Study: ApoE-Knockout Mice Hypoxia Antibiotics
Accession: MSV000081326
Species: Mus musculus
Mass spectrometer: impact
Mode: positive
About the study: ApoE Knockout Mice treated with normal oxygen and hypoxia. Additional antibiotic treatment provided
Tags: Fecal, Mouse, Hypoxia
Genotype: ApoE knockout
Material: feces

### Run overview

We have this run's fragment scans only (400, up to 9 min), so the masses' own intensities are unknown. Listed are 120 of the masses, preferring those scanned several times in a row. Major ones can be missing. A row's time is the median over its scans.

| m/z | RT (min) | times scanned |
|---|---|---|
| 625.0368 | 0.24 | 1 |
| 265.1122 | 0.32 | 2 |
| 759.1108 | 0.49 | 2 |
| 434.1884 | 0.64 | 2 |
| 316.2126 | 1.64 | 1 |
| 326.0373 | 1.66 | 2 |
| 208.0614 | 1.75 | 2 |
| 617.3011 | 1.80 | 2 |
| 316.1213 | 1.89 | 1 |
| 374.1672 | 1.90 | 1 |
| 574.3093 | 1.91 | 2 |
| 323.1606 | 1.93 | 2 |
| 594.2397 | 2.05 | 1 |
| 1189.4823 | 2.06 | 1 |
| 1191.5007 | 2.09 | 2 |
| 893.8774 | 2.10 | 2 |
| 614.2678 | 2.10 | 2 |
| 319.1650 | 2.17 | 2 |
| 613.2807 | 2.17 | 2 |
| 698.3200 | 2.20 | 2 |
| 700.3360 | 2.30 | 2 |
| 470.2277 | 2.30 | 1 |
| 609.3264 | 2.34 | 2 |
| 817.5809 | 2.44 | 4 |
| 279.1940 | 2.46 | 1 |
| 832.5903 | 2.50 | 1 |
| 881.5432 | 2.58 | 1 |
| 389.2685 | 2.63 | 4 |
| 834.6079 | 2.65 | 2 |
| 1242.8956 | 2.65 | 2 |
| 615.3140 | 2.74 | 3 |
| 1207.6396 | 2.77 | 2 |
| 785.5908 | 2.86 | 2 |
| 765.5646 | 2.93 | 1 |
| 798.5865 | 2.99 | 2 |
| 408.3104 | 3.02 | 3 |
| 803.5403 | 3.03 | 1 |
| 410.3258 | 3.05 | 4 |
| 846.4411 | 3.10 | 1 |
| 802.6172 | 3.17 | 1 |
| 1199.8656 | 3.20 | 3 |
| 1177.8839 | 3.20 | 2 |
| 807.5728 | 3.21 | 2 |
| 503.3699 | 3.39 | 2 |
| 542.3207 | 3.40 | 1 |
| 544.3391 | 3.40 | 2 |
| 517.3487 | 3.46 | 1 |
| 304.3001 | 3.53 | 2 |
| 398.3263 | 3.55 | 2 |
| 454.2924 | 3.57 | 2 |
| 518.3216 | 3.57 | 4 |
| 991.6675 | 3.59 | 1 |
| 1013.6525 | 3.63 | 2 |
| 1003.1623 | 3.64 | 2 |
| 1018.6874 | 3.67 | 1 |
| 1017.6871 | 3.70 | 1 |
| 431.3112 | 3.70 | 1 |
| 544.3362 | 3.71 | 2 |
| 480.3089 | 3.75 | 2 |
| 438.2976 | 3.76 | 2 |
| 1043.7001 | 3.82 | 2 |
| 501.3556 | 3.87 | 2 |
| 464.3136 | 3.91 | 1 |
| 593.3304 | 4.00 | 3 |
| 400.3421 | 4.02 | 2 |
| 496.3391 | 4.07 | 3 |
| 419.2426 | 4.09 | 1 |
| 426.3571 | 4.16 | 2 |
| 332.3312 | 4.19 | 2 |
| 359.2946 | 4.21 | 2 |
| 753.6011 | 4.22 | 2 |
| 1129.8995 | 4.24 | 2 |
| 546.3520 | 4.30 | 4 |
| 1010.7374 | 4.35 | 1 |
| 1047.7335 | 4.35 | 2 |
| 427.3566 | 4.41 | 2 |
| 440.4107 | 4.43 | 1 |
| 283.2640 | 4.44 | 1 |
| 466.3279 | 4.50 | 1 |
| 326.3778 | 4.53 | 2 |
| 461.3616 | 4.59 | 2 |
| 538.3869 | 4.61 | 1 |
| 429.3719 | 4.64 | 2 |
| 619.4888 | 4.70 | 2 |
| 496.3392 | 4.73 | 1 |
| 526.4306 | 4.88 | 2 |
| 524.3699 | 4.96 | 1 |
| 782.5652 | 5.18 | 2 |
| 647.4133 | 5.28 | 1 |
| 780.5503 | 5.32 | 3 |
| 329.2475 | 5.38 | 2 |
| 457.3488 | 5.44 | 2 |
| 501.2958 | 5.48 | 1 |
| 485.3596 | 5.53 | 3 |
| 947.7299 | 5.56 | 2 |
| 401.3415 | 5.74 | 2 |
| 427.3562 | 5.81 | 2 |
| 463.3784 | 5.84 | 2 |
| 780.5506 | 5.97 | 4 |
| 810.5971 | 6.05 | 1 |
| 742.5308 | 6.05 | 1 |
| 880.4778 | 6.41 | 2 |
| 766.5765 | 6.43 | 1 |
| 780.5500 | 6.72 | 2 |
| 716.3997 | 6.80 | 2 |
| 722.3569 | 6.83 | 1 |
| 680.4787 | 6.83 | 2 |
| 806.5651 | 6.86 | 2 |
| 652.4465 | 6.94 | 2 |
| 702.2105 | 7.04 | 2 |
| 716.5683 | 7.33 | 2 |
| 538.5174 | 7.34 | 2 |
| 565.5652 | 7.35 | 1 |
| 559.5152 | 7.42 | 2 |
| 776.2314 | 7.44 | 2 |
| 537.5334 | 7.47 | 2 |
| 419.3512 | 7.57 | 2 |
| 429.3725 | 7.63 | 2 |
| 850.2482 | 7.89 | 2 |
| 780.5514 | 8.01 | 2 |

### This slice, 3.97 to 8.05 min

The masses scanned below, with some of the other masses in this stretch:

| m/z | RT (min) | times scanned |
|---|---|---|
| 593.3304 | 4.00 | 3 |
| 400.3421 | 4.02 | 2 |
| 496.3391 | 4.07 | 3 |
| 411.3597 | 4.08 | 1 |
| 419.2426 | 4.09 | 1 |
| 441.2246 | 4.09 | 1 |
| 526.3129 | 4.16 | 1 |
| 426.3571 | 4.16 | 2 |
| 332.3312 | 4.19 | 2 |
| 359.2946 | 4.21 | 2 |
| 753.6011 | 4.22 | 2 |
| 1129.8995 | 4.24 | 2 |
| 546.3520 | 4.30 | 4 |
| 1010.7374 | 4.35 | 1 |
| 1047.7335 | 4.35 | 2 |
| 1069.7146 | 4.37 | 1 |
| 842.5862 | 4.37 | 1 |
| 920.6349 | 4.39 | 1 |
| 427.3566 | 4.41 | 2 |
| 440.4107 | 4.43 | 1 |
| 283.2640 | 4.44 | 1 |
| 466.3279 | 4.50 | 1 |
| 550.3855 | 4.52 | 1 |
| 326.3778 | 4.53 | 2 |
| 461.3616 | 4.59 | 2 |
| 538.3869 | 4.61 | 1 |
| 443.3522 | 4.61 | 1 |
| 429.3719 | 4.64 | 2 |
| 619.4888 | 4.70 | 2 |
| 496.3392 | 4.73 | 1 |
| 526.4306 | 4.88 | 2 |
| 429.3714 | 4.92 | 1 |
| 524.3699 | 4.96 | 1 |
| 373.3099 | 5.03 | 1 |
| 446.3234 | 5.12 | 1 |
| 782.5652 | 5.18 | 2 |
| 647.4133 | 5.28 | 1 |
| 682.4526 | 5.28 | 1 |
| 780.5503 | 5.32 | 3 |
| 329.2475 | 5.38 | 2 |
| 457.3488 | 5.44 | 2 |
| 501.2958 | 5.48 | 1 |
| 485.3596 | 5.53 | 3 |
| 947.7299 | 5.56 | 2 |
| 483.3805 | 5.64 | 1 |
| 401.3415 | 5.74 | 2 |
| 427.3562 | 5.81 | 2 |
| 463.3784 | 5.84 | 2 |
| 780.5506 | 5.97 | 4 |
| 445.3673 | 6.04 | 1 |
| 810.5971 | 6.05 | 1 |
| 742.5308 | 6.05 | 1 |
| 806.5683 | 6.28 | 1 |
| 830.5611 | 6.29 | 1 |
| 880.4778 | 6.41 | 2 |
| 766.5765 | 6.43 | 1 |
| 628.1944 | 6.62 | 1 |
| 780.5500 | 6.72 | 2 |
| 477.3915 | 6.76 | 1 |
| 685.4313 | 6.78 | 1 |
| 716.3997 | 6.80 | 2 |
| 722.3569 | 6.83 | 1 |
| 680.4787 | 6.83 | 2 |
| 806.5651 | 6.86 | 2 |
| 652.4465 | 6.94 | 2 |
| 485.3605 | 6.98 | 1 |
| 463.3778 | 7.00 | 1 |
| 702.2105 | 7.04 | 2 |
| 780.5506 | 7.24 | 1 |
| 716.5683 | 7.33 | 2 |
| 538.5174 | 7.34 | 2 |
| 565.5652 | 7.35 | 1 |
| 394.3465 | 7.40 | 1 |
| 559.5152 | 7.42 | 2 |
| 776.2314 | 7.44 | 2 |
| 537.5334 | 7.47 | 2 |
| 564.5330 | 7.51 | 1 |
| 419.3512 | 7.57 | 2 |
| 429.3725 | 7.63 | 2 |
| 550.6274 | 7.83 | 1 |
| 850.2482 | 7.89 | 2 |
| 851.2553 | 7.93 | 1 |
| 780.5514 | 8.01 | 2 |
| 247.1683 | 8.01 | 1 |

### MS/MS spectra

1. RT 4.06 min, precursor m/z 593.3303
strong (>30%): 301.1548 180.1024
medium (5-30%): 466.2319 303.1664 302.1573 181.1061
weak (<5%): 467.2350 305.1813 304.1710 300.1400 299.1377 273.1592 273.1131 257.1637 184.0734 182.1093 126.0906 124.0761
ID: Likely formula C33H44N4O6 ([M+H]+, ion C33H45N4O6+). Estimated probability 0.98. Class: Tetrapyrroles and derivatives.
Annotated peaks: m/z 180.1024 C10H14NO2+; m/z 301.1548 C17H21N2O3+; m/z 303.1664 C12H23N4O5+; m/z 466.2319 C26H32N3O5+
Ranked candidates for C33H44N4O6 [M+H]+: Urobilinogen, CCC1=C(C)C(Cc2[nH]c(Cc3[nH]c(CC4NC(=O)C(C)=C4CC)c(C)c3CCC(=O)O)c(CCC(=O)O)c2C)NC1=O, p=0.45; other, p=0.55

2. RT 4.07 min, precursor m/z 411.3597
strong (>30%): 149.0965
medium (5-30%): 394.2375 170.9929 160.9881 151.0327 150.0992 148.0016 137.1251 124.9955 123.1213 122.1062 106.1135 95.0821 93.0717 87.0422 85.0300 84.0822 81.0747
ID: Best ion formula, uncertain: C27H48NaO+. Estimated probability 0.58.
Annotated peaks: m/z 149.0965 C10H13O+
Ranked candidates for C27H48O [M+Na]+: cholestanol, CC(C)CCCC(C)C1CCC2C3CCC4CC(O)CCC4(C)C3CCC12C, p=0.47; other, p=0.53

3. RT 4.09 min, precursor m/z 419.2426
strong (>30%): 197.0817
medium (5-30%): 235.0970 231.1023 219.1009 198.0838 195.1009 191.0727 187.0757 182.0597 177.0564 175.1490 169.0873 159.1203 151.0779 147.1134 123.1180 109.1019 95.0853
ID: Composition C24H35O6+; not identified further. This scan alone may not settle the call. Estimated probability 0.92.
Annotated peaks: m/z 95.0853 C7H11+; m/z 109.1019 C8H13+; m/z 123.1180 C9H15+; m/z 169.0873 C9H13O3+; m/z 175.1490 C13H19+; m/z 187.0757 C12H11O2+; m/z 195.1009 C11H15O3+; m/z 197.0817 C10H13O4+; m/z 219.1009 C13H15O3+; m/z 231.1023 C14H15O3+; m/z 235.0970 C13H15O4+

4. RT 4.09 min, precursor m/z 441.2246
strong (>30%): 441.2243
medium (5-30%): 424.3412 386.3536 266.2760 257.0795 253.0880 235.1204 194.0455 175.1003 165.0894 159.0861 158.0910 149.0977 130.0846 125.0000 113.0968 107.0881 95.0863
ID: Best ion formula, uncertain: C24H34NaO6+. This scan alone may not settle the call.

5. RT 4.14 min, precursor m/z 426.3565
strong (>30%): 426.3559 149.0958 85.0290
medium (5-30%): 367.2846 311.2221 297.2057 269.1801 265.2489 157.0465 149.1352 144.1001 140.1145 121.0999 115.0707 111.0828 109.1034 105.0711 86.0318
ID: Composition C25H48NO4+; not identified further. Estimated probability 0.94.
Annotated peaks: m/z 85.0290 C4H5O2+; m/z 105.0711 C8H9+; m/z 149.0958 C10H13O+; m/z 297.2057 C17H29O4+; m/z 311.2221 C18H31O4+; m/z 367.2846 C22H39O4+ loss of C3H9N; m/z 426.3559 C25H48NO4+ (precursor)

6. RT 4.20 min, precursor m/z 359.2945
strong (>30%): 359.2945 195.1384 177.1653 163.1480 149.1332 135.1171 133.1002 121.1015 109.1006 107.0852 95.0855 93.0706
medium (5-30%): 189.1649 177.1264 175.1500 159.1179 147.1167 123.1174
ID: Composition C24H39O2+; not identified further. Estimated probability 1.00. Class: Steroids and steroid derivatives.
Annotated peaks: m/z 93.0706 C7H9+; m/z 95.0855 C7H11+; m/z 107.0852 C8H11+; m/z 109.1006 C8H13+; m/z 121.1015 C9H13+; m/z 123.1174 C9H15+; m/z 133.1002 C10H13+; m/z 135.1171 C10H15+; m/z 147.1167 C11H15+; m/z 149.1332 C11H17+; m/z 159.1179 C12H15+; m/z 163.1480 C12H19+; m/z 177.1264 C12H17O+; m/z 189.1649 C14H21+; m/z 195.1384 C12H19O2+; m/z 359.2945 C24H39O2+ (precursor)

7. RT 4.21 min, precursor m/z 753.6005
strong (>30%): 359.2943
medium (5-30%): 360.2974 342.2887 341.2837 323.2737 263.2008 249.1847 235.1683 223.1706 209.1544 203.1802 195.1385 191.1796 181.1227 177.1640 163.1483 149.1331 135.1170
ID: Composition C48H81O6+; not identified further. Estimated probability 1.00. Class: Steroids and steroid derivatives.
Annotated peaks: m/z 135.1170 C10H15+; m/z 149.1331 C11H17+; m/z 163.1483 C12H19+; m/z 177.1640 C13H21+; m/z 181.1227 C11H17O2+; m/z 191.1796 C14H23+; m/z 195.1385 C12H19O2+; m/z 203.1802 C15H23+; m/z 209.1544 C13H21O2+; m/z 223.1706 C14H23O2+; m/z 235.1683 C15H23O2+; m/z 249.1847 C16H25O2+; m/z 263.2008 C17H27O2+; m/z 323.2737 C24H35+; m/z 341.2837 C24H37O+; m/z 359.2943 C24H39O2+

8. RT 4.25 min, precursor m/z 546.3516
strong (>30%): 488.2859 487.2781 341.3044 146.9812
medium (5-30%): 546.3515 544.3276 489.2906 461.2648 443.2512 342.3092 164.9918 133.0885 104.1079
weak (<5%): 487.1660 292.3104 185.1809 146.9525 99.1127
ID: Level 3: C26H54NO7P | [M+Na]+ | LPC 18:0 or isomer. The spectrum gives chain length, not branching or attachment site.
Annotated peaks: m/z 104.1079 C5H14NO+; m/z 146.9812 C2H5NaO4P+; m/z 341.3044 C21H41O3+; m/z 443.2512 C21H41NaO6P+; m/z 487.2781 C23H45NaO7P+ loss of C3H9N; m/z 546.3515 C26H54NNaO7P+ (precursor)

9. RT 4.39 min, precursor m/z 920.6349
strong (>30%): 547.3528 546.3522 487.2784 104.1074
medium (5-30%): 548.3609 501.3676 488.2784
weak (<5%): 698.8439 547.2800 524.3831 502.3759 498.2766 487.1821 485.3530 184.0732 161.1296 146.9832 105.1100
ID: Best ion formula, uncertain: C52H91NO10P+. This scan alone may not settle the call. Estimated probability 0.75.
Annotated peaks: m/z 104.1074 C5H14NO+; m/z 548.3609 C31H50NO7+

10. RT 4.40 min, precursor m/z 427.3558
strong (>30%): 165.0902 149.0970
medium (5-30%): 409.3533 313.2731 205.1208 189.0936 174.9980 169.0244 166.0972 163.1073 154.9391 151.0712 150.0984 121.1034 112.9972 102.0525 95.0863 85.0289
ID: Best ion formula, uncertain: C29H47O2+. Estimated probability 0.88.
Annotated peaks: m/z 85.0289 C4H5O2+; m/z 95.0863 C7H11+; m/z 149.0970 C10H13O+; m/z 165.0902 C10H13O2+
Ranked candidates for C29H46O2 [M+H]+: CC(C)=CCCC(C)=CCCC(C)CCCC1(C)CCc2c(C)c(O)c(C)c(C)c2O1, p=0.14; CC(C)=CCCC(C)=CCCC(C)=CCCC1(C)CCC2=C(O1)C(C)=C(C)C(O)C2C, p=0.04; CC(C)=CCCC(C)CCCC(C)=CCCC1(C)CCc2c(C)c(O)c(C)c(C)c2O1 (in silico), p=0.03; other, p=0.79

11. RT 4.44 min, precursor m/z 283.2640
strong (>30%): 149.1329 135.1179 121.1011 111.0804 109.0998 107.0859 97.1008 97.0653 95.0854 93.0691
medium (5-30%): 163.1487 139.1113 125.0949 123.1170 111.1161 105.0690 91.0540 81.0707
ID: Composition C18H35O2+; not identified further. Estimated probability 1.00. Class: Fatty Acyls.
Annotated peaks: m/z 81.0707 C6H9+; m/z 91.0540 C7H7+; m/z 93.0691 C7H9+; m/z 95.0854 C7H11+; m/z 97.0653 C6H9O+; m/z 97.1008 C7H13+; m/z 105.0690 C8H9+; m/z 107.0859 C8H11+; m/z 111.0804 C7H11O+; m/z 111.1161 C8H15+; m/z 121.1011 C9H13+; m/z 123.1170 C9H15+; m/z 135.1179 C10H15+; m/z 139.1113 C9H15O+; m/z 149.1329 C11H17+

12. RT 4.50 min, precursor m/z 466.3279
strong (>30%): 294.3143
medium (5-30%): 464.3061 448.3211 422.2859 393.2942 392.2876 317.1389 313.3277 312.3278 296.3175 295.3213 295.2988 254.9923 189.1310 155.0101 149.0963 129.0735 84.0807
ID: A weak lead: LPE O-18:1, C23H48NO6P, [M+H]+. Estimated probability 0.56.
Annotated peaks: m/z 84.0807 C5H10N+; m/z 149.0963 C10H13O+; m/z 155.0101 C3H8O5P+; m/z 294.3143 C20H40N+; m/z 295.2988 C20H39O+; m/z 312.3278 C20H42NO+; m/z 448.3211 C23H47NO5P+ loss of H2O

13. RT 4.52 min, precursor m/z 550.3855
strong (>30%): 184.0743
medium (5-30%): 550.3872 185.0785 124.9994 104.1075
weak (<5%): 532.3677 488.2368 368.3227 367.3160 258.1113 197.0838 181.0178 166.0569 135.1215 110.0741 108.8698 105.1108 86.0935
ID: [M+H]+ of LPC 20:1, C28H56NO7P (rule-based lipid annotation).
Annotated peaks: m/z 104.1075 C5H14NO+; m/z 124.9994 C2H6O4P+; m/z 184.0743 C5H15NO4P+; m/z 550.3872 C28H57NO7P+ (precursor)

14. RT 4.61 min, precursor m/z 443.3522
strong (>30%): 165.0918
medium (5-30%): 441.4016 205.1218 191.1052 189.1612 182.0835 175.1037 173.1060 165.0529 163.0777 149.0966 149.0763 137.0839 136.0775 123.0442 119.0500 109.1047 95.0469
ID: Best ion formula, uncertain: C29H47O3+. Estimated probability 0.82. Class: Prenol lipids.
Annotated peaks: m/z 119.0500 C8H7O+; m/z 123.0442 C7H7O2+; m/z 149.0966 C10H13O+; m/z 165.0918 C10H13O2+; m/z 205.1218 C13H17O2+
Ranked candidates: 13'-carboxy-alpha-tocopherol, Cc1c(C)c2c(c(C)c1O)CCC(C)(CCCC(C)CCCC(C)CCCC(C)C(=O)O)O2 as [M+H-H2O]+, p=0.08; CC(C)=CCCC(C)=CCCC(C)=CCCC(C)(O)CCc1c(C)c(O)c(C)c(C)c1O as [M+H]+, p=0.05; other, p=0.87

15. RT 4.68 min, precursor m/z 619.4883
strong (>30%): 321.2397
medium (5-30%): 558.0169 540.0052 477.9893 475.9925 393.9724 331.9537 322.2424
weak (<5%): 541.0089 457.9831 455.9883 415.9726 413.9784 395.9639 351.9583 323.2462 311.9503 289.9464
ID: Composition C36H68NaO6+; not identified further. Estimated probability 0.90.
Annotated peaks: m/z 321.2397 C18H34NaO3+

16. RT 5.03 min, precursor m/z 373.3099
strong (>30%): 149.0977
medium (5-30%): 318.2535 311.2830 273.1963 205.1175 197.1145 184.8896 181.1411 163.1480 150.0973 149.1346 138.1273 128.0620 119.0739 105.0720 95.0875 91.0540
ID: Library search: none. No formula scored well. Small ions: 163.1480 C12H19+, 138.1273 C9H16N+, 91.0540 C7H7+.

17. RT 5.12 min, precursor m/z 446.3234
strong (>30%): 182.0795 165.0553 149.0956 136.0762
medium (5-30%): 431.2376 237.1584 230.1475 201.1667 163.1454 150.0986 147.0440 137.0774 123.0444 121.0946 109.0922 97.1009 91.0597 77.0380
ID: Composition C27H44NO4+; not identified further. Estimated probability 0.94.
Annotated peaks: m/z 77.0380 C6H5+; m/z 97.1009 C7H13+; m/z 123.0444 C7H7O2+; m/z 136.0762 C8H10NO+; m/z 147.0440 C9H7O2+; m/z 149.0956 C10H13O+; m/z 165.0553 C9H9O3+

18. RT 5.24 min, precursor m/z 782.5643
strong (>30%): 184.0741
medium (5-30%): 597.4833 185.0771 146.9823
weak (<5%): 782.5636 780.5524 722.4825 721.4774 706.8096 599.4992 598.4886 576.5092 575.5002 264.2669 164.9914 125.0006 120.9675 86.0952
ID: Best ion formula, uncertain: C44H81NO8P+. Estimated probability 0.70.
Annotated peaks: m/z 184.0741 C5H15NO4P+; m/z 597.4833 C32H70O7P+; m/z 782.5636 C44H81NO8P+ (precursor)

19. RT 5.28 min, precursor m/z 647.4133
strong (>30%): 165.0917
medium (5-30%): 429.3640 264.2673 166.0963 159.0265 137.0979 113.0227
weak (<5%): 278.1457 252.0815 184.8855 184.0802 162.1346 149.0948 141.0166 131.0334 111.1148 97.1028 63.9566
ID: Best ion formula, uncertain: C37H59O9+. This scan alone may not settle the call. Estimated probability 0.78.
Annotated peaks: m/z 113.0227 C5H5O3+; m/z 131.0334 C5H7O4+; m/z 165.0917 C10H13O2+

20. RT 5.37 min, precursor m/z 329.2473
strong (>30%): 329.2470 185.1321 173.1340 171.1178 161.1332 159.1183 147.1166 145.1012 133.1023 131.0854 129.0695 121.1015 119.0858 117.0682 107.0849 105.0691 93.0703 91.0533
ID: Composition C22H33O2+; not identified further. Estimated probability 1.00.
Annotated peaks: m/z 91.0533 C7H7+; m/z 93.0703 C7H9+; m/z 105.0691 C8H9+; m/z 107.0849 C8H11+; m/z 119.0858 C9H11+; m/z 121.1015 C9H13+; m/z 129.0695 C10H9+; m/z 131.0854 C10H11+; m/z 133.1023 C10H13+; m/z 145.1012 C11H13+; m/z 147.1166 C11H15+; m/z 161.1332 C12H17+; m/z 171.1178 C13H15+; m/z 185.1321 C14H17+; m/z 329.2470 C22H33O2+ (precursor)

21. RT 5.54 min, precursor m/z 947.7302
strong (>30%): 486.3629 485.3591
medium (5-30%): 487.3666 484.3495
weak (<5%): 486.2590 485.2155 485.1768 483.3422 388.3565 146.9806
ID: Best ion formula, uncertain: C58H100NaO8+. This ion alone may not settle the call. Estimated probability 0.57.
Annotated peaks: m/z 484.3495 C29H49NaO4+•; m/z 485.3591 C29H50NaO4+

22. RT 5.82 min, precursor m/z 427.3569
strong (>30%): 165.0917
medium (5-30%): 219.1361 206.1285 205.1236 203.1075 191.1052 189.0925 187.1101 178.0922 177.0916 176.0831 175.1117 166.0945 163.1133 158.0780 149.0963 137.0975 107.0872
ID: Composition C29H47O2+; not identified further. Estimated probability 0.94. Class: Prenol lipids.
Annotated peaks: m/z 149.0963 C10H13O+; m/z 165.0917 C10H13O2+; m/z 175.1117 C12H15O+; m/z 177.0916 C11H13O2+; m/z 189.0925 C12H13O2+; m/z 203.1075 C13H15O2+; m/z 205.1236 C13H17O2+
Ranked candidates for C29H46O2 [M+H]+: CC(C)=CCCC(C)=CCCC(C)CCCC1(C)CCc2c(C)c(O)c(C)c(C)c2O1, p=0.48; other, p=0.52

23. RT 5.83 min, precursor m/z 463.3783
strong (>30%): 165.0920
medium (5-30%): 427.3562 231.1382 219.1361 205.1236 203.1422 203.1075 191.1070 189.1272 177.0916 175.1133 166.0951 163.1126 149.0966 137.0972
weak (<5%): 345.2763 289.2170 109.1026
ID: Likely formula C29H50O4 ([M+H]+, ion C29H51O4+). Estimated probability 0.97. Class: Prenol lipids.
Annotated peaks: m/z 137.0972 C9H13O+; m/z 149.0966 C10H13O+; m/z 163.1126 C11H15O+; m/z 165.0920 C10H13O2+; m/z 177.0916 C11H13O2+; m/z 189.1272 C13H17O+; m/z 191.1070 C12H15O2+; m/z 203.1075 C13H15O2+; m/z 203.1422 C14H19O+; m/z 205.1236 C13H17O2+; m/z 231.1382 C15H19O2+; m/z 289.2170 C19H29O2+; m/z 427.3562 C29H47O2+ loss of 2 H2O
Ranked candidates for C29H50O4 [M+H]+: Cc1c(C)c2c(c(C)c1O)CCC(C)(CCCC(C)CCCC(C)(O)CCCC(C)(C)O)O2, p=0.22; Cc1c(C)c2c(c(C)c1O)CCC(C)(CCCC(C)CC(O)CC(C)CCCC(C)(C)O)O2, p=0.05; CC1=C(C)C(=O)C(CCC(C)(O)CCCC(C)CCCC(C)CCCC(C)CO)=C(C)C1=O, p=0.04; other, p=0.69

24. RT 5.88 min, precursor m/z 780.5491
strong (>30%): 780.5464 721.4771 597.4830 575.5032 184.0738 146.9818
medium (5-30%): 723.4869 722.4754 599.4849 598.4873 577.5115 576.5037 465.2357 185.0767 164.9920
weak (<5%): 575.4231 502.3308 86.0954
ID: Composition C42H80NNaO8P+; not identified further. Estimated probability 0.98. Class: Glycerophospholipids.
Annotated peaks: m/z 86.0954 C5H12N+; m/z 146.9818 C2H5NaO4P+; m/z 164.9920 C2H7NaO5P+; m/z 465.2357 C23H39NaO6P+; m/z 575.4231 C33H61NaO4P+; m/z 721.4771 C39H71NaO8P+ loss of C3H9N; m/z 722.4754 C38H70NNaO8P+ loss of C4H10; m/z 780.5464 C42H80NNaO8P+ (precursor)

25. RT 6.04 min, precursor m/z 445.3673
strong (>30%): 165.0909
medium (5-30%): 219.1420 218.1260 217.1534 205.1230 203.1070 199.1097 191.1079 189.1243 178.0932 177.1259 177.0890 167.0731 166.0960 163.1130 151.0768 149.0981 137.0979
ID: Composition C29H49O3+; not identified further. Estimated probability 0.95. Class: Prenol lipids.
Annotated peaks: m/z 163.1130 C11H15O+; m/z 165.0909 C10H13O2+; m/z 191.1079 C12H15O2+; m/z 203.1070 C13H15O2+; m/z 205.1230 C13H17O2+

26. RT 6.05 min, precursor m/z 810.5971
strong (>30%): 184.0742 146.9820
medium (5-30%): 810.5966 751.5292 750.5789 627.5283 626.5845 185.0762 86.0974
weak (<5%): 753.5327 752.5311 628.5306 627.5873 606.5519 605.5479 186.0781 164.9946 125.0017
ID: Composition C44H86NNaO8P+; not identified further. Estimated probability 0.95.
Annotated peaks: m/z 86.0974 C5H12N+; m/z 146.9820 C2H5NaO4P+; m/z 750.5789 C42H82NNaO6P+ loss of C2H4O2; m/z 751.5292 C41H77NaO8P+ loss of C3H9N; m/z 810.5966 C44H86NNaO8P+ (precursor)

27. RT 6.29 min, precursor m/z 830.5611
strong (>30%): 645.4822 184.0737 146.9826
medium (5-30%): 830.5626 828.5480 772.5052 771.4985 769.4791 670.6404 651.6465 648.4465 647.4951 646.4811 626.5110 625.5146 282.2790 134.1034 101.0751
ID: Best ion formula, uncertain: C46H82NNaO8P+. Estimated probability 0.85. Class: Glycerophospholipids. This scan alone may not settle the call.
Annotated peaks: m/z 146.9826 C2H5NaO4P+; m/z 282.2790 C18H36NO+; m/z 771.4985 C43H73NaO8P+ loss of C3H9N; m/z 772.5052 C43H74NaO8P+•; m/z 830.5626 C46H82NNaO8P+ (precursor)

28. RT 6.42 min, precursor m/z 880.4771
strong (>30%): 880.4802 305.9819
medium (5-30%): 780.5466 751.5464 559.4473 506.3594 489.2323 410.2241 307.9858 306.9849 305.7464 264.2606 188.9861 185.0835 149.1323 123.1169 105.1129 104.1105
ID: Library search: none. No formula scored well. Small ions: 149.1323 C11H17+, 123.1169 C9H15+, 105.1129 C3H13N4+.

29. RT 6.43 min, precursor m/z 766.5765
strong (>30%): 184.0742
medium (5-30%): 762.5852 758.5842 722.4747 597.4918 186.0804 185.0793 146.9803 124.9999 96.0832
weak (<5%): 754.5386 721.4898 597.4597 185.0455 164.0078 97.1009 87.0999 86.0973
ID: Composition C44H81NO7P+; not identified further. Estimated probability 0.97.
Annotated peaks: m/z 86.0973 C5H12N+; m/z 97.1009 C7H13+; m/z 124.9999 C2H6O4P+; m/z 184.0742 C5H15NO4P+

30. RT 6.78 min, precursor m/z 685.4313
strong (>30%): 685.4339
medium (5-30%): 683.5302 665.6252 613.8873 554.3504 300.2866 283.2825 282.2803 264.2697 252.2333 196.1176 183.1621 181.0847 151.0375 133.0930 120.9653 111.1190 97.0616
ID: Best ion formula, uncertain: C42H63NaO4P+. This ion alone may not settle the call.

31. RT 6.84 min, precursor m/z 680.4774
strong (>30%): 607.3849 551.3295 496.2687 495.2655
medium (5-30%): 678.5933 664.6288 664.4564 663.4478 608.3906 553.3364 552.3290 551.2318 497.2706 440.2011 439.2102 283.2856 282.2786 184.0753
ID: [M+NH4]+ of C42H63O4P, probably Tris(2,4-di-tert-butylphenyl)phosphate, CC(C)(C)c1ccc(OP(=O)(Oc2ccc(C(C)(C)C)cc2C(C)(C)C)Oc2ccc(C(C)(C)C)cc2C(C)(C)C)c(C(C)(C)C)c1. Estimated probability 0.77. Class: Organic phosphoric acids and derivatives.
Annotated peaks: m/z 184.0753 C12H10NO+; m/z 282.2786 C18H36NO+; m/z 440.2011 C25H31NO4P+; m/z 495.2655 C30H40O4P+; m/z 551.3295 C34H48O4P+
Ranked candidates for C42H63O4P [M+NH4]+: Tris(2,4-di-tert-butylphenyl)phosphate, CC(C)(C)c1ccc(OP(=O)(Oc2ccc(C(C)(C)C)cc2C(C)(C)C)Oc2ccc(C(C)(C)C)cc2C(C)(C)C)c(C(C)(C)C)c1, p=0.77; other, p=0.23

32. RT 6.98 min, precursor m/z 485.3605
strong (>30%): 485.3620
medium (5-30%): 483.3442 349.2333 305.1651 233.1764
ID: Best ion formula, uncertain: C29H50NaO4+. This ion alone may not settle the call.

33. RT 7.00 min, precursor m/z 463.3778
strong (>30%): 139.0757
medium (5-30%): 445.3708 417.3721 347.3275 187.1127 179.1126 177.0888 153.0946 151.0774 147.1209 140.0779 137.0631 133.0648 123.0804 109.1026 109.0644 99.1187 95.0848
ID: Composition C29H51O4+; not identified further. Estimated probability 0.93.
Annotated peaks: m/z 95.0848 C7H11+; m/z 109.0644 C7H9O+; m/z 123.0804 C8H11O+; m/z 133.0648 C9H9O+; m/z 139.0757 C8H11O2+; m/z 187.1127 C13H15O+; m/z 417.3721 C28H49O2+ loss of CH2O2; m/z 445.3708 C29H49O3+ loss of H2O
Ranked candidates for C29H50O4 [M+H]+: Alpha-Tocospiro A, CC(=O)C1(O)C(C)=C(C)C(=O)C12CCC(C)(CCCC(C)CCCC(C)CCCC(C)C)O2, p=0.21; CC(=O)C12OC(C)(CCCC(C)CCCC(C)CCCC(C)C)CCC1(O)C(=O)C(C)=C2C, p=0.06; other, p=0.73

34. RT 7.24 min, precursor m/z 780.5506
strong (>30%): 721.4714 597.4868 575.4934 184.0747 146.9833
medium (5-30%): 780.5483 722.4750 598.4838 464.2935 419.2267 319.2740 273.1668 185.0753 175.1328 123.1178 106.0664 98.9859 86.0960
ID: [M+H]+ of PC 36:5, C44H78NO8P. Estimated probability 0.90.
Annotated peaks: m/z 86.0960 C5H12N+; m/z 106.0664 C7H8N+; m/z 123.1178 C9H15+; m/z 146.9833 C4H4O4P+; m/z 175.1328 C9H19O3+; m/z 464.2935 C26H43NO4P+; m/z 780.5483 C44H79NO8P+ (precursor)

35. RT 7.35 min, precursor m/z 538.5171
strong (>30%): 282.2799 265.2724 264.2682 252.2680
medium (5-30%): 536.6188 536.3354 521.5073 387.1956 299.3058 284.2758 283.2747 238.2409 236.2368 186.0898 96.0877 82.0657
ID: Lipid: Cer 18:1;O2/16:0 (C34H67NO3, [M+H]+). Double-bond positions are not determined.
Annotated peaks: m/z 82.0657 C5H8N+; m/z 236.2368 C16H30N+; m/z 252.2680 C17H34N+; m/z 264.2682 C18H34N+; m/z 282.2799 C18H36NO+

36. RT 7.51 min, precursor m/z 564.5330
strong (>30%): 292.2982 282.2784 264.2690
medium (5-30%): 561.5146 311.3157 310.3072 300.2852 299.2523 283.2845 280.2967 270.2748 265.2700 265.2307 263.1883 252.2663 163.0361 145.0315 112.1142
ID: [M+H]+ of Cer 36:2;O2, C36H69NO3 (rule-based lipid annotation).
Annotated peaks: m/z 264.2690 C18H34N+; m/z 282.2784 C18H36NO+; m/z 292.2982 C20H38N+

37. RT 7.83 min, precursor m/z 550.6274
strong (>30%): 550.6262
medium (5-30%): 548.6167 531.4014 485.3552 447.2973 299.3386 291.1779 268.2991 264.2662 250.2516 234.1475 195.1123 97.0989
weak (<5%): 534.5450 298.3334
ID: Composition C38H80N+; not identified further.

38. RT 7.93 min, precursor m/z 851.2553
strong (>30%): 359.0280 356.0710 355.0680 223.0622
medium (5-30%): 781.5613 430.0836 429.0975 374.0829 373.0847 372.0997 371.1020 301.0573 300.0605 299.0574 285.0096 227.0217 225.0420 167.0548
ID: Reads as siloxane background ion. Estimated probability 0.95.

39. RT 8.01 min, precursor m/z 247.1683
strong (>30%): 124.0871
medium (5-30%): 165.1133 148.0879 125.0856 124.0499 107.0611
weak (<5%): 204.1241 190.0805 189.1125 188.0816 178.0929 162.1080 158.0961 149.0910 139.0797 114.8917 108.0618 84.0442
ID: Best ion formula, uncertain: C12H19N6+. Estimated probability 0.74.
Annotated peaks: m/z 107.0611 C6H7N2+; m/z 124.0871 C6H10N3+; m/z 148.0879 C8H10N3+ loss of C4H9N3; m/z 165.1133 C8H13N4+ loss of C4H6N2; m/z 189.1125 C10H13N4+ loss of C2H6N2

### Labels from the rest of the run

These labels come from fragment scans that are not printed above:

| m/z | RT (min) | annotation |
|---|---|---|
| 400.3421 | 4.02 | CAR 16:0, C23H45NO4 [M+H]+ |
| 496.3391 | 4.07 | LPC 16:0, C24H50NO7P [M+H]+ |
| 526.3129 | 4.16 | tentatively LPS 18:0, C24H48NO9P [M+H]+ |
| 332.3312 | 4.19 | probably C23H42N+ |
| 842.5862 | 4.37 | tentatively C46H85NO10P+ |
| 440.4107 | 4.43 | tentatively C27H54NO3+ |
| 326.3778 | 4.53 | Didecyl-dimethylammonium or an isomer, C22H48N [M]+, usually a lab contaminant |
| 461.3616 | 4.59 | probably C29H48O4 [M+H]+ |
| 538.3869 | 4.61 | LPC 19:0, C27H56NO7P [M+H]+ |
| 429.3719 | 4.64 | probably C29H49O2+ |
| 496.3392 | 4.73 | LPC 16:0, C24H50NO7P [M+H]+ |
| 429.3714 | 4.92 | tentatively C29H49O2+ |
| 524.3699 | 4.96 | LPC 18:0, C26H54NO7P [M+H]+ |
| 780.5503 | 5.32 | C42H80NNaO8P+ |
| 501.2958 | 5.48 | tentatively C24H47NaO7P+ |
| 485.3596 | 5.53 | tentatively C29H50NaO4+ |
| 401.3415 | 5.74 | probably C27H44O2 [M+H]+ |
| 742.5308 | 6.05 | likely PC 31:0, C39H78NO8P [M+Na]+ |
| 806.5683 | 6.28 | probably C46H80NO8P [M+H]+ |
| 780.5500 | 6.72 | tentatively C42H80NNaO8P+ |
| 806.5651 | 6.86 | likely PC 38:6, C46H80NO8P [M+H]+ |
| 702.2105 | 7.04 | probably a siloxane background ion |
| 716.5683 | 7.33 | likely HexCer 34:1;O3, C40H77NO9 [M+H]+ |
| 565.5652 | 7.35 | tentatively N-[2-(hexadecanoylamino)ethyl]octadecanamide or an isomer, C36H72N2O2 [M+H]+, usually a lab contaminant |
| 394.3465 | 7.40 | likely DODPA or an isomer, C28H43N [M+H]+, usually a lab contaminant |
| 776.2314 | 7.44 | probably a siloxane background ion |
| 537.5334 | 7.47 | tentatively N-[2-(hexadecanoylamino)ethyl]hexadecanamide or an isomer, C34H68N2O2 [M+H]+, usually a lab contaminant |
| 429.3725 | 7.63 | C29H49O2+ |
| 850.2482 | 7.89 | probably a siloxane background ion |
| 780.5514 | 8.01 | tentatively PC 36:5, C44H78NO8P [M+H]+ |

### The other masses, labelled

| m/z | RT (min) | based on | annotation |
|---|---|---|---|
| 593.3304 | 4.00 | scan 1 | probably C33H44N4O6 [M+H]+ |
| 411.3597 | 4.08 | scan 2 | tentatively C27H48NaO+ |
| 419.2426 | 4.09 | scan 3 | probably C24H35O6+ |
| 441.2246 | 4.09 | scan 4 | tentatively C24H34NaO6+ |
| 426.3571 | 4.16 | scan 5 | C25H48NO4+ |
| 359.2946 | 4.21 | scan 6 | C24H39O2+ |
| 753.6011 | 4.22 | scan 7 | C48H81O6+ |
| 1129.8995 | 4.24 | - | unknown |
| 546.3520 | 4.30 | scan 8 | tentatively LPC 18:0 or an isomer, C26H54NO7P [M+Na]+ |
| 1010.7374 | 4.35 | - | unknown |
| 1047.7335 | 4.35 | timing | probably [2M+H]+ of the molecule that gives 546.3520 (tentatively LPC 18:0 or an isomer) |
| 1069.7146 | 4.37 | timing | probably [2M+Na]+ of the molecule that gives 546.3520 (tentatively LPC 18:0 or an isomer) |
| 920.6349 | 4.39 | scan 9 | tentatively C52H91NO10P+ |
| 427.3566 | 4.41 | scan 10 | tentatively C29H47O2+ |
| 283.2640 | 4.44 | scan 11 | C18H35O2+ |
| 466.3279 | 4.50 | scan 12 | tentatively LPE O-18:1, C23H48NO6P [M+H]+ |
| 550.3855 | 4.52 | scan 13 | LPC 20:1, C28H56NO7P [M+H]+ |
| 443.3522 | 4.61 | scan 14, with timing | probably [M+H-H2O]+ of the molecule that gives 461.3616 (C29H48O4) |
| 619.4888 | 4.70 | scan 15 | C36H68NaO6+ |
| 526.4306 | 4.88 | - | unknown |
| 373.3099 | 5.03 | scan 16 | unknown |
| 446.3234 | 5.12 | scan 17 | C27H44NO4+ |
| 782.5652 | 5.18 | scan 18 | tentatively C44H81NO8P+ |
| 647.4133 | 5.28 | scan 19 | tentatively C37H59O9+ |
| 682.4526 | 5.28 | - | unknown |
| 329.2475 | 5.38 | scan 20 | C22H33O2+ |
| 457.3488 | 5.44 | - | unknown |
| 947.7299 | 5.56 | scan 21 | tentatively C58H100NaO8+ |
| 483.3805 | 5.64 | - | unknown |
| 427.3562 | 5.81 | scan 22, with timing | probably [M+H-2H2O]+ of the molecule that gives 463.3784 (C29H50O4) |
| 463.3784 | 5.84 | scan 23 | probably C29H50O4 [M+H]+ |
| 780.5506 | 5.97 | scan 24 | C42H80NNaO8P+ |
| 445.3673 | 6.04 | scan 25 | C29H49O3+ |
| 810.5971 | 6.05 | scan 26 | C44H86NNaO8P+ |
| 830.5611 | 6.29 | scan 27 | tentatively C46H82NNaO8P+ |
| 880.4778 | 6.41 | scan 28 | unknown |
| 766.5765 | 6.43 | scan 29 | C44H81NO7P+ |
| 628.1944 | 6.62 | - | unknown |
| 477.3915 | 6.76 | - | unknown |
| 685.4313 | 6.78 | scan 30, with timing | probably [M+Na]+ of the molecule that gives 680.4787 (likely Tris(2,4-di-tert-butylphenyl)phosphate), usually a lab contaminant |
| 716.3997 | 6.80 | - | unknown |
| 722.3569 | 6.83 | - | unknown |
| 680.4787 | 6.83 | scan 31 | likely Tris(2,4-di-tert-butylphenyl)phosphate, C42H63O4P [M+NH4]+, usually a lab contaminant |
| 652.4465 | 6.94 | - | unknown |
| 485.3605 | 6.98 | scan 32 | tentatively C29H50NaO4+ |
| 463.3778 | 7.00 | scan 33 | C29H51O4+ |
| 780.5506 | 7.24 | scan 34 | PC 36:5, C44H78NO8P [M+H]+ |
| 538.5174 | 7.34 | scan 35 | Cer 18:1;O2/16:0, C34H67NO3 [M+H]+ |
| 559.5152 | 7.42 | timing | probably [M+Na]+ of the molecule that gives 537.5334 (tentatively N-[2-(hexadecanoylamino)ethyl]hexadecanamide or an isomer), usually a lab contaminant |
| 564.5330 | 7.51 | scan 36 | Cer 36:2;O2, C36H69NO3 [M+H]+ |
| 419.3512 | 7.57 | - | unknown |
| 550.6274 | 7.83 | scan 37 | probably C38H80N+ |
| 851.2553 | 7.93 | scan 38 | probably a siloxane background ion |
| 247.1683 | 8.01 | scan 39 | tentatively C12H19N6+ |

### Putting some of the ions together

- At 4.30 min, 3 masses probably come from one molecule, tentatively LPC 18:0 or an isomer (C26H54NO7P): 546.3520 [M+Na]+, 1047.7335 [2M+H]+ and 1069.7146 [2M+Na]+.
- At 4.59 min, 2 masses probably come from one molecule, C29H48O4: 461.3616 [M+H]+ and 443.3522 [M+H-H2O]+.
- At 5.84 min, 2 masses probably come from one molecule, C29H50O4: 463.3784 [M+H]+ and 427.3562 [M+H-2H2O]+.
- At 6.83 min, 2 masses probably come from one molecule, likely Tris(2,4-di-tert-butylphenyl)phosphate (C42H63O4P), usually a lab contaminant: 680.4787 [M+NH4]+ and 685.4313 [M+Na]+.
- At 7.47 min, 2 masses probably come from one molecule, tentatively N-[2-(hexadecanoylamino)ethyl]hexadecanamide or an isomer (C34H68N2O2), usually a lab contaminant: 537.5334 [M+H]+ and 559.5152 [M+Na]+.